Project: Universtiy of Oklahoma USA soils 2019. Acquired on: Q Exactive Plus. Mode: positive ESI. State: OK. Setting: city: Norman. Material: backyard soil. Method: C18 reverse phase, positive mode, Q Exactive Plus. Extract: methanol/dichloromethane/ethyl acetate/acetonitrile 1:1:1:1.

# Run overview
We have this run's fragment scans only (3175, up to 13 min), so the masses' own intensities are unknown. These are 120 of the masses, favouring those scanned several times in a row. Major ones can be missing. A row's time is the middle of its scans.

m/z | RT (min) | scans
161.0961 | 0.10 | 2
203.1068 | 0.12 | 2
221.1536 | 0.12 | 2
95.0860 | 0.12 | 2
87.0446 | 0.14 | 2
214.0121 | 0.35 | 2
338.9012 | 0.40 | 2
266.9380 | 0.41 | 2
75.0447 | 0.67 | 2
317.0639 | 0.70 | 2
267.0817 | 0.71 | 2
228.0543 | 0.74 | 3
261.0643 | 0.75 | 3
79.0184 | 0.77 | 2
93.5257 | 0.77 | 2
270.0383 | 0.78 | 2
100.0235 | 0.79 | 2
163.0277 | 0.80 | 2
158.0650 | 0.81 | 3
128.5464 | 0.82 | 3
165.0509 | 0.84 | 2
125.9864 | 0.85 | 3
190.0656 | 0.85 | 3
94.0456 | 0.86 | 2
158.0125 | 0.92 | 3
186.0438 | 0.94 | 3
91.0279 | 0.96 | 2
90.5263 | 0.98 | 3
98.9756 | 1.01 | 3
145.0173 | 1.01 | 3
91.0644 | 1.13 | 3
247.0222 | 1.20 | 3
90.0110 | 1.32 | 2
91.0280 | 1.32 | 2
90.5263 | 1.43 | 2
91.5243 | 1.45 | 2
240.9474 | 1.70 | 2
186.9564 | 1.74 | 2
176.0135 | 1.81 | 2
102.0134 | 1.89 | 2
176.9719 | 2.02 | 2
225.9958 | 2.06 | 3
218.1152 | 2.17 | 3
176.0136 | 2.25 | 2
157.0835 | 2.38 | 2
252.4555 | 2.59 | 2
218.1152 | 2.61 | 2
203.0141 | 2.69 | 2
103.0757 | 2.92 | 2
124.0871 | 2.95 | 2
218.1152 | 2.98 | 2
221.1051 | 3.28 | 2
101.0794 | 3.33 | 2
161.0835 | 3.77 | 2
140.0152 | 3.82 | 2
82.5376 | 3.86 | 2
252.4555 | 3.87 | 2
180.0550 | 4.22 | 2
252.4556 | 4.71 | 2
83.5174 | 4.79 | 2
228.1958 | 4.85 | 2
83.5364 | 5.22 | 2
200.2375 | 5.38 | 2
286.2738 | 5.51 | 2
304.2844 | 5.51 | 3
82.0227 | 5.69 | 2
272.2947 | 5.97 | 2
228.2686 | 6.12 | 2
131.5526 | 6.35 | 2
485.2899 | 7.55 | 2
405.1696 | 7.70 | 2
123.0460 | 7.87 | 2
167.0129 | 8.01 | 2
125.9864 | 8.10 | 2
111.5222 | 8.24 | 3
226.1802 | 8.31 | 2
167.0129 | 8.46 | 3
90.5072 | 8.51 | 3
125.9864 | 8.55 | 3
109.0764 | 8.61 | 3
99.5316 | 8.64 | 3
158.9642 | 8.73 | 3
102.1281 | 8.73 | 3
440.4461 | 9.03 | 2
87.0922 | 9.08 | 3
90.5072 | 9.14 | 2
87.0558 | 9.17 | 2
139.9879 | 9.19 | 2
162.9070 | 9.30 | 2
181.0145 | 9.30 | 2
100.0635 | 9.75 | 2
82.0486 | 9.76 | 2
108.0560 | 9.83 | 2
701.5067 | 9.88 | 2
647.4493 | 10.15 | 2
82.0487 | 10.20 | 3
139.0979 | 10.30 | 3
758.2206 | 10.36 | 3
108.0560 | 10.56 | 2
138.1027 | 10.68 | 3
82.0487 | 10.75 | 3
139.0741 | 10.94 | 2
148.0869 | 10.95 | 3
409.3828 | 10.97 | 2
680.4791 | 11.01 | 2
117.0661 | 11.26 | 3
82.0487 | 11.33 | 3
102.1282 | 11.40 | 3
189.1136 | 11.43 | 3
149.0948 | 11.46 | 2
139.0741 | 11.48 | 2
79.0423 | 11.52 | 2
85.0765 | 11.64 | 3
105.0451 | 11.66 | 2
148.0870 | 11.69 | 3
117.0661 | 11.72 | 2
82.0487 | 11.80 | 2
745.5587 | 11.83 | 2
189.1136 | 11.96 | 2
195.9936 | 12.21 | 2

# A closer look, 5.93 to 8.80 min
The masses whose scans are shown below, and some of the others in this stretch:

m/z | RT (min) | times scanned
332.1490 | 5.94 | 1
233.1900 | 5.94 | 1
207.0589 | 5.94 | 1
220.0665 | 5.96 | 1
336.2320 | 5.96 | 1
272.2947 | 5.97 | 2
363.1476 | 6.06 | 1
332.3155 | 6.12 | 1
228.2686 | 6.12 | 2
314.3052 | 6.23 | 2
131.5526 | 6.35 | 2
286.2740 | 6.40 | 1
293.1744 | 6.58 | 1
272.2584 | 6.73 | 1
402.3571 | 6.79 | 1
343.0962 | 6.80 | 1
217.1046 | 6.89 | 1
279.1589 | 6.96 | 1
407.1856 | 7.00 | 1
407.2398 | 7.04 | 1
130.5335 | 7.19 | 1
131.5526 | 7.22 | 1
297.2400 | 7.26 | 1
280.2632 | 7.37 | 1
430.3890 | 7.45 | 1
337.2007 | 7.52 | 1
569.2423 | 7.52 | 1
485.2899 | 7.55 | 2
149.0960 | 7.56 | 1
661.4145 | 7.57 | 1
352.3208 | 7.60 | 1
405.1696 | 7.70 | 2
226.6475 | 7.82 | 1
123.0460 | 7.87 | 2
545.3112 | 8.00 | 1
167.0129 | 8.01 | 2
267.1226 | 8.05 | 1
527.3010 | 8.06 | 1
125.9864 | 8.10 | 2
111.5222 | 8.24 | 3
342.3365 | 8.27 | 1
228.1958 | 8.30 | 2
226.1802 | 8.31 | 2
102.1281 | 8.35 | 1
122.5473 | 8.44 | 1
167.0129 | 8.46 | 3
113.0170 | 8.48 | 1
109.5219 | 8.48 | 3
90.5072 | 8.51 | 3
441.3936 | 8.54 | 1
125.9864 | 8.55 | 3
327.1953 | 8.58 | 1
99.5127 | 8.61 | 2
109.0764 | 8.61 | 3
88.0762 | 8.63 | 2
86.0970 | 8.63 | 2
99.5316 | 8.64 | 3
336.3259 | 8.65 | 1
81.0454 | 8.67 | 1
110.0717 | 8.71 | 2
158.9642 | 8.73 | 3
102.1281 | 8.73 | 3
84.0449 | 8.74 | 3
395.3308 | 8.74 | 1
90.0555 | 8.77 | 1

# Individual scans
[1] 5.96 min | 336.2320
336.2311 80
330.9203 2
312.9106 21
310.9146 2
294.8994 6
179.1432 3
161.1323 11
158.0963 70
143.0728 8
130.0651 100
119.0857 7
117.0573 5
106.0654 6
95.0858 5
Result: Peaks explained: 161.1323 C12H17+, 158.0963 C11H12N+, 130.0651 C9H8N+, 119.0857 C9H11+, 106.0654 C7H8N+, 95.0858 C7H11+. Ion formula probably C23H30NO+. (p = 0.85).
Chance of each structure for C23H29NO [M+H]+:
0.05 CC(C)=C1CCC2(C)CCC(c3c[nH]c4ccccc34)C(C)C(=O)C12
0.03 Polysin, CC1(C)C(=O)CCC2(C)C1CCC1(C)C2Cc2cc3ccccc3n21
0.03 CC12CCC3C(CCC4CC(=O)CC43C)C1CC=C2c1cccnc1
0.89 not listed

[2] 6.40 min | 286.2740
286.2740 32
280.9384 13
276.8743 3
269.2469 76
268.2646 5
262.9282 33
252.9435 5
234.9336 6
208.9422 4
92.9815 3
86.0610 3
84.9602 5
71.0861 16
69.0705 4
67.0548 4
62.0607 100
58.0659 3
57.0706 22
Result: Fragment formulas: 269.2469 C17H33O2+, 71.0861 C5H11+, 62.0607 C2H8NO+, 57.0706 C4H9+. [M+H]+ of NAE 15:0, C17H35NO2 (rule-based lipid annotation).

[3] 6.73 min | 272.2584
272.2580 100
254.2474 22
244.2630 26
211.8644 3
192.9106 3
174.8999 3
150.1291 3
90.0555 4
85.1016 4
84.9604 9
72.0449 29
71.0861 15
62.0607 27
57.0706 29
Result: Fragment formulas: 254.2474 C16H32NO+, 244.2630 C15H34NO+, 72.0449 C3H6NO+, 71.0861 C5H11+, 62.0607 C2H8NO+, 57.0706 C4H9+. Lipid: NAE 14:0 (C16H33NO2, [M+H]+). Branching and the place of the chain on the backbone are not determined.

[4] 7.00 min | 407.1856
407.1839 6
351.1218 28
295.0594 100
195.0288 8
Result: C25H27O5+; most likely C25H26O5 as [M+H]+. No structure assigned. (p = 1.00) Class: Isoflavonoids.

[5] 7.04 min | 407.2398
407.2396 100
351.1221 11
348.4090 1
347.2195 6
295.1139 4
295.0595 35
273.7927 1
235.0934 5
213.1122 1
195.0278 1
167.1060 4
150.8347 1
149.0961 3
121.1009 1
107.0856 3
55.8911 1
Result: Mass differences fit C2H4O2 to 347.2195. Small ions: 107.0856 C8H11+.

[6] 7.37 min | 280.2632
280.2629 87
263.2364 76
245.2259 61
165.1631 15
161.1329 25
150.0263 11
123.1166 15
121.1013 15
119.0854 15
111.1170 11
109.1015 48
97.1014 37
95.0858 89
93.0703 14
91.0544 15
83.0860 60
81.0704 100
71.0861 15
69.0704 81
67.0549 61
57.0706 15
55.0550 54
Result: Fragment formulas: 95.0858 C7H11+, 81.0704 C6H9+, 69.0704 C5H9+. Composition C18H34NO+; not identified further. (p = 1.00) Class: Fatty Acyls.

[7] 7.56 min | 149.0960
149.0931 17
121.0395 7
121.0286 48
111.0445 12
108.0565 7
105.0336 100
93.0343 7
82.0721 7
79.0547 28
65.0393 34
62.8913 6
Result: Fragment formulas: 105.0336 C7H5O+, 93.0343 C6H5O+, 79.0547 C6H7+, 65.0393 C5H5+. Composition C10H13O+; not identified further. (p = 1.00).
Chance of each structure for C10H12O [M+H]+:
0.25 Cuminaldehyde, CC(C)c1ccc(C=O)cc1
0.05 Butyrophenone, CCCC(=O)c1ccccc1
0.70 not listed

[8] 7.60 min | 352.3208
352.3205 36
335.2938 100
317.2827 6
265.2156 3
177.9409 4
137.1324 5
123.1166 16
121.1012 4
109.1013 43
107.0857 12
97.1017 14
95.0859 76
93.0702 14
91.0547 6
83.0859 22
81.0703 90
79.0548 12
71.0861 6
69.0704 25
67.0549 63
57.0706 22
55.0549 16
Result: Composition C22H42NO2+; not identified further. (p = 0.99)

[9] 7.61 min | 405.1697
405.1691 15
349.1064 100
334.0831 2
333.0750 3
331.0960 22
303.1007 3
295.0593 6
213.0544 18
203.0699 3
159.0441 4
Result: [M+H]+ of C25H24O5; probably osajin, CC(C)=CCc1c2c(c3occ(-c4ccc(O)cc4)c(=O)c3c1O)C=CC(C)(C)O2 or a near isomer. (p = 0.90). Class: Isoflavonoids.
Chance of each structure for C25H24O5 [M+H]+:
0.46 osajin, CC(C)=CCc1c2c(c3occ(-c4ccc(O)cc4)c(=O)c3c1O)C=CC(C)(C)O2
0.03 Warangalone, CC(C)=CCc1c2c(c(O)c3c(=O)c(-c4ccc(O)cc4)coc13)C=CC(C)(C)O2
0.51 not listed

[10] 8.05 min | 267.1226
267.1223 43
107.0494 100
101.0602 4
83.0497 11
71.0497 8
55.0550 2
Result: Fragments: 107.0494 C7H7O+, 83.0497 C5H7O+, 71.0497 C4H7O+. Composition C14H19O5+; not identified further. (p = 0.99)

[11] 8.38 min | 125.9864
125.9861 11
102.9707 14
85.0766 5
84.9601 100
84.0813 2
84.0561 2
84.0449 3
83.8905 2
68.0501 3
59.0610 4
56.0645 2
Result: Likely inorganic or metal-containing ion. This scan alone may not settle the call. (p = 0.74)

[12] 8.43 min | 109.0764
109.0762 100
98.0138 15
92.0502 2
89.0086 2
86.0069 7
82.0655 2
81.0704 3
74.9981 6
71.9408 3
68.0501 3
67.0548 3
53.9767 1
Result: Assigned ions: 92.0502 C6H6N+, 82.0655 C5H8N+, 68.0501 C4H6N+, 67.0548 C5H7+. C6H9N2+; most likely C6H8N2 as [M+H]+. No structure assigned.

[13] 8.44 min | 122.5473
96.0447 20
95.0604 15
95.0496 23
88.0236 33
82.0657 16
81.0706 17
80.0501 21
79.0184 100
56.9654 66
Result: Not annotated.

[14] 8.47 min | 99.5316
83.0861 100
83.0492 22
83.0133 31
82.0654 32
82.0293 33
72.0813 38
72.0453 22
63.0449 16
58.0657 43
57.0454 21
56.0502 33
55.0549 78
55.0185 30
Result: Not annotated.

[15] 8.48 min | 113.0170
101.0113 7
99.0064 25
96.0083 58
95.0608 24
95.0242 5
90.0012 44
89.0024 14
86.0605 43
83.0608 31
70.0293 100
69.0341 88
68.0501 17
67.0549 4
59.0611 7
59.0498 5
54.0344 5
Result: Small ions: 54.0344 C3H4N+.

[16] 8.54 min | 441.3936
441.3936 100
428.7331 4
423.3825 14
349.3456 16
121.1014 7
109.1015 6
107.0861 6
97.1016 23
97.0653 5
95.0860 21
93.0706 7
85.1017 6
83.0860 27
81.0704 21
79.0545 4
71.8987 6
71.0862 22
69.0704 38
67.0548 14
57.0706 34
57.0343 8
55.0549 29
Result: Peaks explained: 69.0704 C5H9+, 57.0706 C4H9+. Tentatively the lipid MG 24:1 (C27H52O4, [M+H]+). (p = 0.59)

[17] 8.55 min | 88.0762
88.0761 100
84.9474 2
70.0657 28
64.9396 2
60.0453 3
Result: Fragments: 70.0657 C4H8N+, 60.0453 C2H6NO+. Composition C4H10NO+; not identified further. (p = 0.92).
Chance of each structure:
0.27 Diethanolamine, OCCNCCO as [M+H-H2O]+
0.03 4-iminobutan-2-ol, CC(O)CC=N as [M+H]+
0.03 2-(1-Aziridinyl)ethanol, OCCN1CC1 as [M+H]+
0.67 not listed

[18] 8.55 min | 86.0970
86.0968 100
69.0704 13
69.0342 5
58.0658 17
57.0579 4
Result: C5H12N+; most likely C5H11N as [M+H]+. No structure assigned. (p = 0.89).
Chance of each structure for C5H11N [M+H]+:
0.40 Piperidine, C1CCNCC1
0.10 3-methylbutan-1-imine, CC(C)CC=N
0.04 2-methylbutan-1-imine, CCC(C)C=N
0.46 not listed

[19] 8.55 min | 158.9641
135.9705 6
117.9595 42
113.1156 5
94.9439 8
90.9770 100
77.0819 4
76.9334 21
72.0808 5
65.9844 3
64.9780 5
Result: Likely salt cluster ion. (p = 0.80)

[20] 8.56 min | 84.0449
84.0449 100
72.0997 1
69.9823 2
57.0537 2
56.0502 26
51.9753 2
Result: Composition C4H6NO+; not identified further. This scan alone may not settle the call. (p = 0.98)

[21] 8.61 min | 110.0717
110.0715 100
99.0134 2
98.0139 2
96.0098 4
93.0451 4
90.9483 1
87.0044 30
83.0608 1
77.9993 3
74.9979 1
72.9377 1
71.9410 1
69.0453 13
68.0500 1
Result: Fragment formulas: 93.0451 C5H5N2+, 69.0453 C3H5N2+. Ion formula probably C5H8N3+.

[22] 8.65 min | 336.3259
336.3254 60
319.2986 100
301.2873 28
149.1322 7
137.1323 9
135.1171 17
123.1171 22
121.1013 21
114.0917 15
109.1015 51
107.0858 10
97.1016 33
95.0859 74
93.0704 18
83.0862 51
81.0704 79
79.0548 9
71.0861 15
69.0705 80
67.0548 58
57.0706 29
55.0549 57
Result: Fragments: 319.2986 C22H39O+, 81.0704 C6H9+, 69.0705 C5H9+. Tentatively the lipid FA 22:2 amide (C22H41NO, [M+H]+). (p = 0.52)

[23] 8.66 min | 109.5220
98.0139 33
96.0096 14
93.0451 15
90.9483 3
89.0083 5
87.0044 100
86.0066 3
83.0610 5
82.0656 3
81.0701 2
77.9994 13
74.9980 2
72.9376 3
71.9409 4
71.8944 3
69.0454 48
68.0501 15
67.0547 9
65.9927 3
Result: Unassigned.

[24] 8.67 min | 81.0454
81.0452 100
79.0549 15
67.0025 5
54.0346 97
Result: Ion formula probably C4H5N2+. (p = 0.67).
Chance of each structure for C4H4N2 [M+H]+:
0.12 Pyrimidine, c1cncnc1
0.08 Pyrazine, c1cnccn1
0.80 not listed

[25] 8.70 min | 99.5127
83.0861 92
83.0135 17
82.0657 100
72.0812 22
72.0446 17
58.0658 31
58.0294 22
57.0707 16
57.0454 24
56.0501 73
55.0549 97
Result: Unassigned.

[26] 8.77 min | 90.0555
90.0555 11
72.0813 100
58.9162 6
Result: Composition C3H8NO2+; not identified further. This scan alone may not settle the call. Much of the strong signal is not assigned to this ion.

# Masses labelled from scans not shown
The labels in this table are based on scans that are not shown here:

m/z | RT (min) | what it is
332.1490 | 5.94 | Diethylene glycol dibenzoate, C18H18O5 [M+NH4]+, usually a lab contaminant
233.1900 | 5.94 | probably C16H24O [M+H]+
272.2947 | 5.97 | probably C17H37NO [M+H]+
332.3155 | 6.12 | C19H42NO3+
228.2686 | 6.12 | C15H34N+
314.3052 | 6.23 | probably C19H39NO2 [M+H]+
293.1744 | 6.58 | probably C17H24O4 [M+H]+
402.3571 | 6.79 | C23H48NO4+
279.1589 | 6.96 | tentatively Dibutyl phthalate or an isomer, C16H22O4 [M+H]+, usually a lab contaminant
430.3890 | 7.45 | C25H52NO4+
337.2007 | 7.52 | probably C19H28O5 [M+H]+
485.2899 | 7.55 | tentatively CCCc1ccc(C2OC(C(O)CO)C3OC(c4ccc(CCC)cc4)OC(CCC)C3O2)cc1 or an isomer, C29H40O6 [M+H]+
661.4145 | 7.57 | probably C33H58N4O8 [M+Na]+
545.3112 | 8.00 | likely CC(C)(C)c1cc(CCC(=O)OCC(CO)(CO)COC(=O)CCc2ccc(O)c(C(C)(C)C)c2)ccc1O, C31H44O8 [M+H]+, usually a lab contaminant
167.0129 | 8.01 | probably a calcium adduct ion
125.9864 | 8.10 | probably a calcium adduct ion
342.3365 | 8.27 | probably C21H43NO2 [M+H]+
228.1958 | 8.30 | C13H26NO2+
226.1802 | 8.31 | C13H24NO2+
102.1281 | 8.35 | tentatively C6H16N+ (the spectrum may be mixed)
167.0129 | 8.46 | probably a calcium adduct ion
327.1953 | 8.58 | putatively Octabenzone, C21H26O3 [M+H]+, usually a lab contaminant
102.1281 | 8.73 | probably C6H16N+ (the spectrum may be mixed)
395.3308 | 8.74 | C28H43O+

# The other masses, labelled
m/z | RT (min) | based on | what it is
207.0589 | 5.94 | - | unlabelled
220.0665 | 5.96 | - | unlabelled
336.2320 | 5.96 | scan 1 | tentatively C23H30NO+
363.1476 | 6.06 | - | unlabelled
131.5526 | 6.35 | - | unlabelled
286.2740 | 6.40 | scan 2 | NAE 15:0, C17H35NO2 [M+H]+
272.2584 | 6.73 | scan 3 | NAE 14:0, C16H33NO2 [M+H]+
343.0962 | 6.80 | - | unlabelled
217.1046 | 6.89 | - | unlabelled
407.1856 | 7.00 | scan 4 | probably C25H26O5 [M+H]+
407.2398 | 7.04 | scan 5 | unlabelled
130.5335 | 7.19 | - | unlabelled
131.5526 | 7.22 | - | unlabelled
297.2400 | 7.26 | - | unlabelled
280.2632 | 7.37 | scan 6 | C18H34NO+
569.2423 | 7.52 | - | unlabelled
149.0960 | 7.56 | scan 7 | C10H13O+
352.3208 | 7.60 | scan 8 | C22H42NO2+
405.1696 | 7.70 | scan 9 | likely osajin or an isomer, C25H24O5 [M+H]+
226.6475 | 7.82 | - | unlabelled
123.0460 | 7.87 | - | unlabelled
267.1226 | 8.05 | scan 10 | C14H19O5+
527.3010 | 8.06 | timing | probably [M+H-H2O]+ of the molecule that gives 545.3112 (C31H44O8), usually a lab contaminant
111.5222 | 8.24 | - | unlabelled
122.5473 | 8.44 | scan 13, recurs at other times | unlabelled (perhaps background, or a peak's tail)
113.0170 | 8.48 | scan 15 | unlabelled
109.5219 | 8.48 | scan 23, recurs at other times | unlabelled (perhaps background, or a peak's tail)
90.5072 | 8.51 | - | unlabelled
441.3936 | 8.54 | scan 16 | tentatively MG 24:1, C27H52O4 [M+H]+
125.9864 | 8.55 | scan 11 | probably an inorganic or metal-containing ion
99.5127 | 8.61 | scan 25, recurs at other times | unlabelled (perhaps background, or a peak's tail)
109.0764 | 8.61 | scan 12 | probably C6H8N2 [M+H]+
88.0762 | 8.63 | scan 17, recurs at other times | C4H10NO+ (perhaps background, or a peak's tail)
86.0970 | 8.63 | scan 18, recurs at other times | probably C5H11N [M+H]+ (perhaps background, or a peak's tail)
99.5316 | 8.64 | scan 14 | unlabelled
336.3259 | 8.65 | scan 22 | tentatively FA 22:2 amide, C22H41NO [M+H]+, usually a lab contaminant
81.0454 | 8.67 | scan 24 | tentatively C4H5N2+
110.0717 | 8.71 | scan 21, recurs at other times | tentatively C5H8N3+ (perhaps background, or a peak's tail)
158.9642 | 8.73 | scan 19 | probably a salt cluster ion
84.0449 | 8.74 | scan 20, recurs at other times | probably C4H6NO+ (perhaps background, or a peak's tail)
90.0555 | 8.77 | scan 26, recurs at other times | probably C3H8NO2+ (the spectrum may be mixed) (perhaps background, or a peak's tail)

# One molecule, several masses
- At 8.00 min, 2 masses probably come from one molecule, likely CC(C)(C)c1cc(CCC(=O)OCC(CO)(CO)COC(=O)CCc2ccc(O)c(C(C)(C)C)c2)ccc1O (C31H44O8), usually a lab contaminant: 545.3112 [M+H]+ and 527.3010 [M+H-H2O]+.